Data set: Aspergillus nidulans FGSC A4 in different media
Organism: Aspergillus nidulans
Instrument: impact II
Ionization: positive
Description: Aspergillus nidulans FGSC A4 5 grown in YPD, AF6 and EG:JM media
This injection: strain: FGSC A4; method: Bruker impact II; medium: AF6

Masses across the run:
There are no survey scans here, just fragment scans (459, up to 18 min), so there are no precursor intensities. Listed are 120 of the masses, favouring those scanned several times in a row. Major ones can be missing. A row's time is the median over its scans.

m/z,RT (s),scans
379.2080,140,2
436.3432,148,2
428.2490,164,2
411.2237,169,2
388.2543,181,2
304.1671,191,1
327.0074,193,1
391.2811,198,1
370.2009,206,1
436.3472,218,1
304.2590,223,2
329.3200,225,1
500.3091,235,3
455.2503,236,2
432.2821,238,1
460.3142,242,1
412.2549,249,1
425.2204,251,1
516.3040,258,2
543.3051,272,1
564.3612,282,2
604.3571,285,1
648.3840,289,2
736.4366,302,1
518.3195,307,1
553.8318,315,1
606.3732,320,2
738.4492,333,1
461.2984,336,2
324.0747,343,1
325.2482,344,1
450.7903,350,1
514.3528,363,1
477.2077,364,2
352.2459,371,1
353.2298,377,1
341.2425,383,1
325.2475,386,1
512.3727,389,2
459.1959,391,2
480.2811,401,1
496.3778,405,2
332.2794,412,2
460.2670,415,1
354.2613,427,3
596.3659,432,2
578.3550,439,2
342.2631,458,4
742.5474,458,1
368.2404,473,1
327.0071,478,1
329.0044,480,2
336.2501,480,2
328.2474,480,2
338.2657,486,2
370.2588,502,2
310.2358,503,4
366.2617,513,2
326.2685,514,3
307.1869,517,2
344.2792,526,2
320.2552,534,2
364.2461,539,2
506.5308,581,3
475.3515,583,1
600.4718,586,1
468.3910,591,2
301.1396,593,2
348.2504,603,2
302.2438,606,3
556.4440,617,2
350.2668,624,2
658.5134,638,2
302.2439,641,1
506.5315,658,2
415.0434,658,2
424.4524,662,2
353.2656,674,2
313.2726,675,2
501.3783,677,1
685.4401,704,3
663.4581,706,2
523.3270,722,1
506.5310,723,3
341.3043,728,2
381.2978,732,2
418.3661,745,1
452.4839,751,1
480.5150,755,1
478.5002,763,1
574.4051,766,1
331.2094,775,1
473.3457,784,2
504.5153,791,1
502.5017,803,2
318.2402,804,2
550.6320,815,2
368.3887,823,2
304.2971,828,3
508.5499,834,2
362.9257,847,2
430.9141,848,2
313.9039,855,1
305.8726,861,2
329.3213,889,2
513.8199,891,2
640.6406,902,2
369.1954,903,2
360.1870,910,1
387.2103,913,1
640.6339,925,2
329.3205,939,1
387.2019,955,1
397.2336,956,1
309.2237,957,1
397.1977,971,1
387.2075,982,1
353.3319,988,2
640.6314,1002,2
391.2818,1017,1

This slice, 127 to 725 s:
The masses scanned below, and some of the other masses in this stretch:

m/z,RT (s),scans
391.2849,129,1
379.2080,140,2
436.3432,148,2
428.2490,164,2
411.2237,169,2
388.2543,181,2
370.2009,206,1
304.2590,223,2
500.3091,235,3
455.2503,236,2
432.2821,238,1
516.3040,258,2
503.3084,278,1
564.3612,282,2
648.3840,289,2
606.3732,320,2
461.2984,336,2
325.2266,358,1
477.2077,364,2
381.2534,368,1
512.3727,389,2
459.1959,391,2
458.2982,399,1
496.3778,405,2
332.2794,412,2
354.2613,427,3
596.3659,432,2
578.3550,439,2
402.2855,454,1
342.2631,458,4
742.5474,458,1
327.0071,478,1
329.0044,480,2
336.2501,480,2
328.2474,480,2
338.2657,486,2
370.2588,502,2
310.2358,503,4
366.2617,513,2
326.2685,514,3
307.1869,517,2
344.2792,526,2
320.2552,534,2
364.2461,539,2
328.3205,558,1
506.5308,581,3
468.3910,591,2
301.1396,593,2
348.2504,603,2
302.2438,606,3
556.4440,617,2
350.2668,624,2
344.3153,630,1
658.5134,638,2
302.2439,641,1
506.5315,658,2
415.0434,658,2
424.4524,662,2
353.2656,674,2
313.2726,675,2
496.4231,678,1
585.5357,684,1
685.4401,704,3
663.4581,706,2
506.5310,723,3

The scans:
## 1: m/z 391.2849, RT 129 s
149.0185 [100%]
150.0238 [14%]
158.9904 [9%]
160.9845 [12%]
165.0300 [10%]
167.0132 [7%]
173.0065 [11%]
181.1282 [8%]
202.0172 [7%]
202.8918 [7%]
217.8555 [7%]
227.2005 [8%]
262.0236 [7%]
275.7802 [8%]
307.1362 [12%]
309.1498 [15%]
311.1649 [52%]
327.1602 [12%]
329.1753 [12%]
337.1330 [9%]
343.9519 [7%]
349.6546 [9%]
Best ion formula, uncertain: C24H39O4+. Much of the strong signal is not assigned to this ion.

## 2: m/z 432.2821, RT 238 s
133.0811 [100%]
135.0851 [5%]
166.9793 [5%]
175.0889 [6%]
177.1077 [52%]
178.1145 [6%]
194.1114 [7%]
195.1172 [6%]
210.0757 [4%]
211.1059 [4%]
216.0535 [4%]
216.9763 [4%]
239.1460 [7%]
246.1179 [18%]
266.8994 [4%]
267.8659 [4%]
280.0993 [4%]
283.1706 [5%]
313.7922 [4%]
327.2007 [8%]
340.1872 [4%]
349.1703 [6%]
The ion is C18H42NO10+. A better scan would help confirm this. Much of the strong signal is not assigned to this ion.

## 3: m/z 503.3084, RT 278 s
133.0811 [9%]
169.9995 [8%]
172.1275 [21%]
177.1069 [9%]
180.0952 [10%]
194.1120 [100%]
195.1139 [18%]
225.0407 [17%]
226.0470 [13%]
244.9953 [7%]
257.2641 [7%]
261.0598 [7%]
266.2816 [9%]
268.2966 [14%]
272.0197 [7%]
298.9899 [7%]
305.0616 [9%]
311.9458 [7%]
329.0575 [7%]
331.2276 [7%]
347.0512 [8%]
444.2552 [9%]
Best ion formula, uncertain: C22H47O12+. Another ion of the same compound would help confirm this. Much of the strong signal is not assigned to this ion.

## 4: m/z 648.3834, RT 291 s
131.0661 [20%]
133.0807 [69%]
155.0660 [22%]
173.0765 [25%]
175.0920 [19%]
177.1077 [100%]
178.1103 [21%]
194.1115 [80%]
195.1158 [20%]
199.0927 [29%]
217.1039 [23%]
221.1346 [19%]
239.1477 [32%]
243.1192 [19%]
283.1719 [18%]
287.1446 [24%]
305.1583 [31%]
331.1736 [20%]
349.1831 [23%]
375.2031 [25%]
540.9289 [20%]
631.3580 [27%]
Best ion formula, uncertain: C28H58NO15+. The call may need more than this one scan. Much of the strong signal is not assigned to this ion.

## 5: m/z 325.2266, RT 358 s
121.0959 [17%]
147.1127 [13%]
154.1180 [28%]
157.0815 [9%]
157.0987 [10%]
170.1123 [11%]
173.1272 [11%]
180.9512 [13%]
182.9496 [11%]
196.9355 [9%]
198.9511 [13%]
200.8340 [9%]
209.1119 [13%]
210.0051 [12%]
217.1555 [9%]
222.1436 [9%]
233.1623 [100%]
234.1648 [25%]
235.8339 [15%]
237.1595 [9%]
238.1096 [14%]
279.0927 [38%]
Best ion formula, uncertain: C21H29N2O+. Much of the strong signal is not assigned to this ion.

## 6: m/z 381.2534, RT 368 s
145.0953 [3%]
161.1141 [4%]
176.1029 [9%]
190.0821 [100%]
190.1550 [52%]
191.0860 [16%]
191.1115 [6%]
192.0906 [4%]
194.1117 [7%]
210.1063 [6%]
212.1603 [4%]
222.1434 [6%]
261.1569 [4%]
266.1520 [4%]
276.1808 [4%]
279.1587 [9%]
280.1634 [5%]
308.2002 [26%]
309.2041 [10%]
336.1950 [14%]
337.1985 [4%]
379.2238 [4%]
The ion is C24H33N2O2+. Much of the strong signal is not assigned to this ion.

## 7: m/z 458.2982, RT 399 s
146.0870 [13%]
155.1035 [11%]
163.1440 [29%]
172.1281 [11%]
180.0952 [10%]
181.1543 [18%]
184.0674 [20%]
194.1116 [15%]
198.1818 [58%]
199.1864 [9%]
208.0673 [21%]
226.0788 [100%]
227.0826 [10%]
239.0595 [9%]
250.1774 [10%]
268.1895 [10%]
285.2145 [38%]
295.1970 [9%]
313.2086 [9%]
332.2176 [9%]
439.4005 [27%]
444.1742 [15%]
Best ion formula, uncertain: C21H40N5O6+.

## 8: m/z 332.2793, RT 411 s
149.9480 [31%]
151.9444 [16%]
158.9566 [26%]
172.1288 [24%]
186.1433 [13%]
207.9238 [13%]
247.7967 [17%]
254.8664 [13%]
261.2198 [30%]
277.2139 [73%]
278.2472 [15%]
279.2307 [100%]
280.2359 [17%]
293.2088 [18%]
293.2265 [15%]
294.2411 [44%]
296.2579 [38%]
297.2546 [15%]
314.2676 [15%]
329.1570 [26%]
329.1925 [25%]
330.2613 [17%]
Best ion formula, uncertain: C18H38NO4+. Much of the strong signal is not assigned to this ion.

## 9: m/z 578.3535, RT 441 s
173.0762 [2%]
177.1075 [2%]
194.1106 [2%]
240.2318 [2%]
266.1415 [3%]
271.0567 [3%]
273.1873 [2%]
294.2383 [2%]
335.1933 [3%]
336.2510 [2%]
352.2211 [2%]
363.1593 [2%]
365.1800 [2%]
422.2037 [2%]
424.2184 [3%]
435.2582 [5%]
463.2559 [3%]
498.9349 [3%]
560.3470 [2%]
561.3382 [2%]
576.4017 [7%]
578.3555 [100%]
Best ion formula, uncertain: C27H49N5NaO7+. Estimated probability 0.58.
Structure candidates for C27H49N5O7 [M+Na]+, most likely first: 46% CCCCCCCCCC(O)CC(=O)NC(CC(N)=O)C(=O)NC(CCC(N)=O)C(=O)NC(C=O)CC(C)C; 54% none of these
Peak assignments: 578.3555: precursor; 435.2582: C20H36N4NaO5+; 424.2184: C19H30N5O6+; 365.1800: C15H26N4NaO5+; 352.2211: C16H31N3NaO4+; 336.2510: C18H35NNaO3+; 294.2383: C13H32N3O4+; 266.1415: C17H18N2O+•; 240.2318: C15H30NO+

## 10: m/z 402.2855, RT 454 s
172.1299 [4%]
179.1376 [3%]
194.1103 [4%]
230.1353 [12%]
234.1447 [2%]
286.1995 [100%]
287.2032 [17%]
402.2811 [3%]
Best ion formula, uncertain: C21H40NO6+.

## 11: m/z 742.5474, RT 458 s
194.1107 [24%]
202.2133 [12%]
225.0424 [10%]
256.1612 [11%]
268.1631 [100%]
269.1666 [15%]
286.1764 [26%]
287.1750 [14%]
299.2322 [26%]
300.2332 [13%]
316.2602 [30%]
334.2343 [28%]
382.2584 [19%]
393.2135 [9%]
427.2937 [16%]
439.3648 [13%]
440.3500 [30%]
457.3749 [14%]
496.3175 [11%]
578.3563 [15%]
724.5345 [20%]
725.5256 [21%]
C37H72N7O8+; most likely C37H71N7O8 as [M+H]+. No structure assigned. Estimated probability 0.75.
Structure candidates for C37H71N7O8 [M+H]+, most likely first: 40% Aspercryptin A2, CCCCCCCCCCC(CO)NC(=O)C(CC(N)=O)NC(=O)C(CCCCCC)NC(=O)C(NC(=O)C(NC(=O)C(C)N)C(C)O)C(C)CC; 60% none of these
Peak assignments: 724.5345: C37H70N7O7+ (H2O lost); 457.3749: C24H49N4O4+; 439.3648: C24H47N4O3+; 427.2937: C23H41NO6+•; 393.2135: C19H29N4O5+; 382.2584: C21H36NO5+; 316.2602: C16H34N3O3+; 299.2322: C16H31N2O3+; 287.1750: C17H23N2O2+; 286.1764: C13H24N3O4+; 256.1612: C7H22N5O5+; 225.0424: C13H7NO3+•

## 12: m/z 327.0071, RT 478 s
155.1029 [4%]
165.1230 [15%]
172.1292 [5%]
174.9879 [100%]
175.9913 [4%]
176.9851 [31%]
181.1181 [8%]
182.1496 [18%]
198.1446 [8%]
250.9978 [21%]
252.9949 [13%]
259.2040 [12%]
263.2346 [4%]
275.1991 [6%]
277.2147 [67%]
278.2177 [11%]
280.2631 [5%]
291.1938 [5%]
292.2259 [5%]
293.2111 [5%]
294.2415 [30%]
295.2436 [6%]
Best ion formula, uncertain: C9H19Cl3O4P+. Much of the strong signal is not assigned to this ion.

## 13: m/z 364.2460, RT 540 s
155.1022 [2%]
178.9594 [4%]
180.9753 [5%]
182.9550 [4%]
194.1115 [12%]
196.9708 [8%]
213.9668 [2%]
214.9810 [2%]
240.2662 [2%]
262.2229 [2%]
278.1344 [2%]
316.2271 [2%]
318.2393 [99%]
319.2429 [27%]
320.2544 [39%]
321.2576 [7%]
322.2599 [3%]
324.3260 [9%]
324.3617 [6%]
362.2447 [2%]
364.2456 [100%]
Best ion formula, uncertain: C19H35NNaO4+.

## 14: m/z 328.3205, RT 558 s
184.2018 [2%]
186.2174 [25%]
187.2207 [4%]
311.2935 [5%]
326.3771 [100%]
Best ion formula, uncertain: C20H42NO2+. Much of the strong signal is not assigned to this ion.

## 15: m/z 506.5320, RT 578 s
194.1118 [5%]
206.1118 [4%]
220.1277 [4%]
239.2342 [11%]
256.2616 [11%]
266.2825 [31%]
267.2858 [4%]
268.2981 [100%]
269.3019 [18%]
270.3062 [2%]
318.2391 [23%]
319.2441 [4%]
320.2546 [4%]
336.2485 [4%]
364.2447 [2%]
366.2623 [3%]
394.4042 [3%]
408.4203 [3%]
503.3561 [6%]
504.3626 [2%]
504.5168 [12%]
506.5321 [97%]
Best ion formula, uncertain: C34H68NO+.

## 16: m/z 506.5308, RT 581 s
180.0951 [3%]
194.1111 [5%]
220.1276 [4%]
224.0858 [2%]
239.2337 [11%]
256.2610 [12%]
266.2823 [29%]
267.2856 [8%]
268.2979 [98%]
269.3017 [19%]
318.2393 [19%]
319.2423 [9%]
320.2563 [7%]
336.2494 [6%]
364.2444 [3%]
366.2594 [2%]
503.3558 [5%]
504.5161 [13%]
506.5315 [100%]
Best ion formula, uncertain: C34H68NO+.

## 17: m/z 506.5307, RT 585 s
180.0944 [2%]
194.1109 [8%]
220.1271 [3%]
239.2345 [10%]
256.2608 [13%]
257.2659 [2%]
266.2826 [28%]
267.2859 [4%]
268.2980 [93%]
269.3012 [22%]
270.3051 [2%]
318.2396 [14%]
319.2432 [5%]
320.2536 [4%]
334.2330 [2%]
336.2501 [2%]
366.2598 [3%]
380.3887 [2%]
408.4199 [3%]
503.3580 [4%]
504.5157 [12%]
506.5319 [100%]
Best ion formula, uncertain: C34H68NO+.

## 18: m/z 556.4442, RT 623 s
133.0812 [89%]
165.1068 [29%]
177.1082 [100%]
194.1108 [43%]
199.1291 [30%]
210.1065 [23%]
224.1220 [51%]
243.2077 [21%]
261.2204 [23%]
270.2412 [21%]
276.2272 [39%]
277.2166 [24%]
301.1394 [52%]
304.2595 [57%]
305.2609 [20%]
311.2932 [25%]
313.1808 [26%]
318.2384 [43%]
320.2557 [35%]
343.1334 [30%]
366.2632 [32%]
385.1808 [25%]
Best ion formula, uncertain: C28H62NO9+. A better scan would help confirm this. Much of the strong signal is not assigned to this ion.

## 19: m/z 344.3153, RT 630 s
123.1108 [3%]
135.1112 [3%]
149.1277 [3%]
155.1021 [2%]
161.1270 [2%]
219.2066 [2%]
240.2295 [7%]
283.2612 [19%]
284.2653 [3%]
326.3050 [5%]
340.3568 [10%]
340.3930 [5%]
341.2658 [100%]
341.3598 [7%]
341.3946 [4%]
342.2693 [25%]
Best ion formula, uncertain: C20H42NO3+. Much of the strong signal is not assigned to this ion.

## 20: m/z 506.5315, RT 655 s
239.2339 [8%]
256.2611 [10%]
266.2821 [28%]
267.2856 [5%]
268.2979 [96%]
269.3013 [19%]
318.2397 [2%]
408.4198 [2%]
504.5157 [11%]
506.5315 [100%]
Best ion formula, uncertain: C34H68NO+.

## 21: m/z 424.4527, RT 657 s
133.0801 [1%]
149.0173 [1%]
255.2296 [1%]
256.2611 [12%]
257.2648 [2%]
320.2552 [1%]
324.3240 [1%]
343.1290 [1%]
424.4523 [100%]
The ion is C28H58NO+. A better scan would help confirm this.

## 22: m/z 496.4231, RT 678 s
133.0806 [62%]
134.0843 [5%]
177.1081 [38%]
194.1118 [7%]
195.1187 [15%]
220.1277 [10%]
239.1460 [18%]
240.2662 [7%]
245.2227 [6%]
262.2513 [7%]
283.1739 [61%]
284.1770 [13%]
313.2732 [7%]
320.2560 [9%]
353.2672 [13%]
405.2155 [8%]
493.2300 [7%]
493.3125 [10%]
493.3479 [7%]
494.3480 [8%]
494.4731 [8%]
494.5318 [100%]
Best ion formula, uncertain: C26H58NO7+. Much of the strong signal is not assigned to this ion.

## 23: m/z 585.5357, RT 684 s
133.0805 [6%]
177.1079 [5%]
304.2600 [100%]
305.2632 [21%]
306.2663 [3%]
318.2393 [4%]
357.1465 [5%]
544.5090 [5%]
The ion is C36H70N2NaO2+.

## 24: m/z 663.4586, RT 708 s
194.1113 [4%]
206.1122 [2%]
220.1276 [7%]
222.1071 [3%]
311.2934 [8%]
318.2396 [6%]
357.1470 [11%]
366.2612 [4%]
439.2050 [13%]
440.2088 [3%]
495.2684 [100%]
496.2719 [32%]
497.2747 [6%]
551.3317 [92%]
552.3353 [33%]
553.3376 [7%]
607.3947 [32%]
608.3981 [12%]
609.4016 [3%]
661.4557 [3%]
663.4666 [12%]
Likely Tris(2,4-di-tert-butylphenyl)phosphate, CC(C)(C)c1ccc(OP(=O)(Oc2ccc(C(C)(C)C)cc2C(C)(C)C)Oc2ccc(C(C)(C)C)cc2C(C)(C)C)c(C(C)(C)C)c1 (C42H63O4P, [M+H]+).

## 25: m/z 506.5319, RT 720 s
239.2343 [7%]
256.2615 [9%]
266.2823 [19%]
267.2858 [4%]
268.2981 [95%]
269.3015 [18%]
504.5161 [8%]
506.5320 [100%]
Best ion formula, uncertain: C34H68NO+.

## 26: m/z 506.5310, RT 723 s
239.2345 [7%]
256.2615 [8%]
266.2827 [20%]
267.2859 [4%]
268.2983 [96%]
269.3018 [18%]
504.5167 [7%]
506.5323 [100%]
Best ion formula, uncertain: C34H68NO+.

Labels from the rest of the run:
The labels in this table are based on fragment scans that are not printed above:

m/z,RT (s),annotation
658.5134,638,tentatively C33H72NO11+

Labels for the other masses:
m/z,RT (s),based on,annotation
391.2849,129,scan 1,tentatively C24H39O4+ (the spectrum may be mixed)
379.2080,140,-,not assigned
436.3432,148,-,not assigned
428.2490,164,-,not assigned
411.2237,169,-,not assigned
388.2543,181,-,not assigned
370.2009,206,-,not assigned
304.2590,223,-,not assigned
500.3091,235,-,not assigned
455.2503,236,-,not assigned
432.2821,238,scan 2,probably C18H42NO10+ (the spectrum may be mixed)
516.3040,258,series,"likely an ethoxylated polymer, in a series 44.026 Da apart in neutral mass"
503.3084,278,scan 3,tentatively C22H47O12+ (the spectrum may be mixed)
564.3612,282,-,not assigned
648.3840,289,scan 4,"tentatively C28H58NO15+ (the spectrum may be mixed), in a PEG-type series, so probably a contaminant"
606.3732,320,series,"likely an ethoxylated polymer, in a series 44.026 Da apart in neutral mass"
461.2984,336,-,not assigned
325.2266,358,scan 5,tentatively C21H29N2O+ (the spectrum may be mixed)
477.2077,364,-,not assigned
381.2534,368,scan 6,probably C24H33N2O2+ (the spectrum may be mixed)
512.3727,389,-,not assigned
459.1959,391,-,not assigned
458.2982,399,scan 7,tentatively C21H40N5O6+
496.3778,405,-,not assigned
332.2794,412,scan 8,tentatively C18H38NO4+ (the spectrum may be mixed)
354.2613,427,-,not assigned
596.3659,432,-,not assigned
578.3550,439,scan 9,tentatively C27H49N5NaO7+
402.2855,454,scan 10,tentatively C21H40NO6+
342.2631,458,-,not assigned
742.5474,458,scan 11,probably C37H71N7O8 [M+H]+
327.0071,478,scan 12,tentatively C9H19Cl3O4P+ (the spectrum may be mixed)
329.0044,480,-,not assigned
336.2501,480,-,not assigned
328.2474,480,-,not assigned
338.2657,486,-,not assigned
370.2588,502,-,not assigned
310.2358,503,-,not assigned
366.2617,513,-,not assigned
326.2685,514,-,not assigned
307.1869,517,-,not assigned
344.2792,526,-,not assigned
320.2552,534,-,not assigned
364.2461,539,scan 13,tentatively C19H35NNaO4+
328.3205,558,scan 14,tentatively C20H42NO2+ (the spectrum may be mixed)
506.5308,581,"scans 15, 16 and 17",tentatively C34H68NO+
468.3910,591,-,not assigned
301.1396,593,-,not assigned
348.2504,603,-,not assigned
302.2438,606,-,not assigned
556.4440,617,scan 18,tentatively C28H62NO9+ (the spectrum may be mixed)
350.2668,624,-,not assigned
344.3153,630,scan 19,tentatively C20H42NO3+ (the spectrum may be mixed)
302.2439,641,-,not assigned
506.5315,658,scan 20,tentatively C34H68NO+
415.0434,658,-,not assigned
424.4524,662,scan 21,probably C28H58NO+
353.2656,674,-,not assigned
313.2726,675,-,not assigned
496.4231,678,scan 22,tentatively C26H58NO7+ (the spectrum may be mixed)
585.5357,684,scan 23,probably C36H70N2NaO2+
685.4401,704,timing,"probably [M+Na]+ of the molecule that gives 663.4581 (likely Tris(2,4-di-tert-butylphenyl)phosphate), usually a lab contaminant"
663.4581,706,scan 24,"likely Tris(2,4-di-tert-butylphenyl)phosphate, C42H63O4P [M+H]+, usually a lab contaminant"
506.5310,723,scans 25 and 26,tentatively C34H68NO+

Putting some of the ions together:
- At 706 s, 2 masses probably come from one molecule, likely Tris(2,4-di-tert-butylphenyl)phosphate (C42H63O4P), usually a lab contaminant: 663.4581 [M+H]+ and 685.4401 [M+Na]+.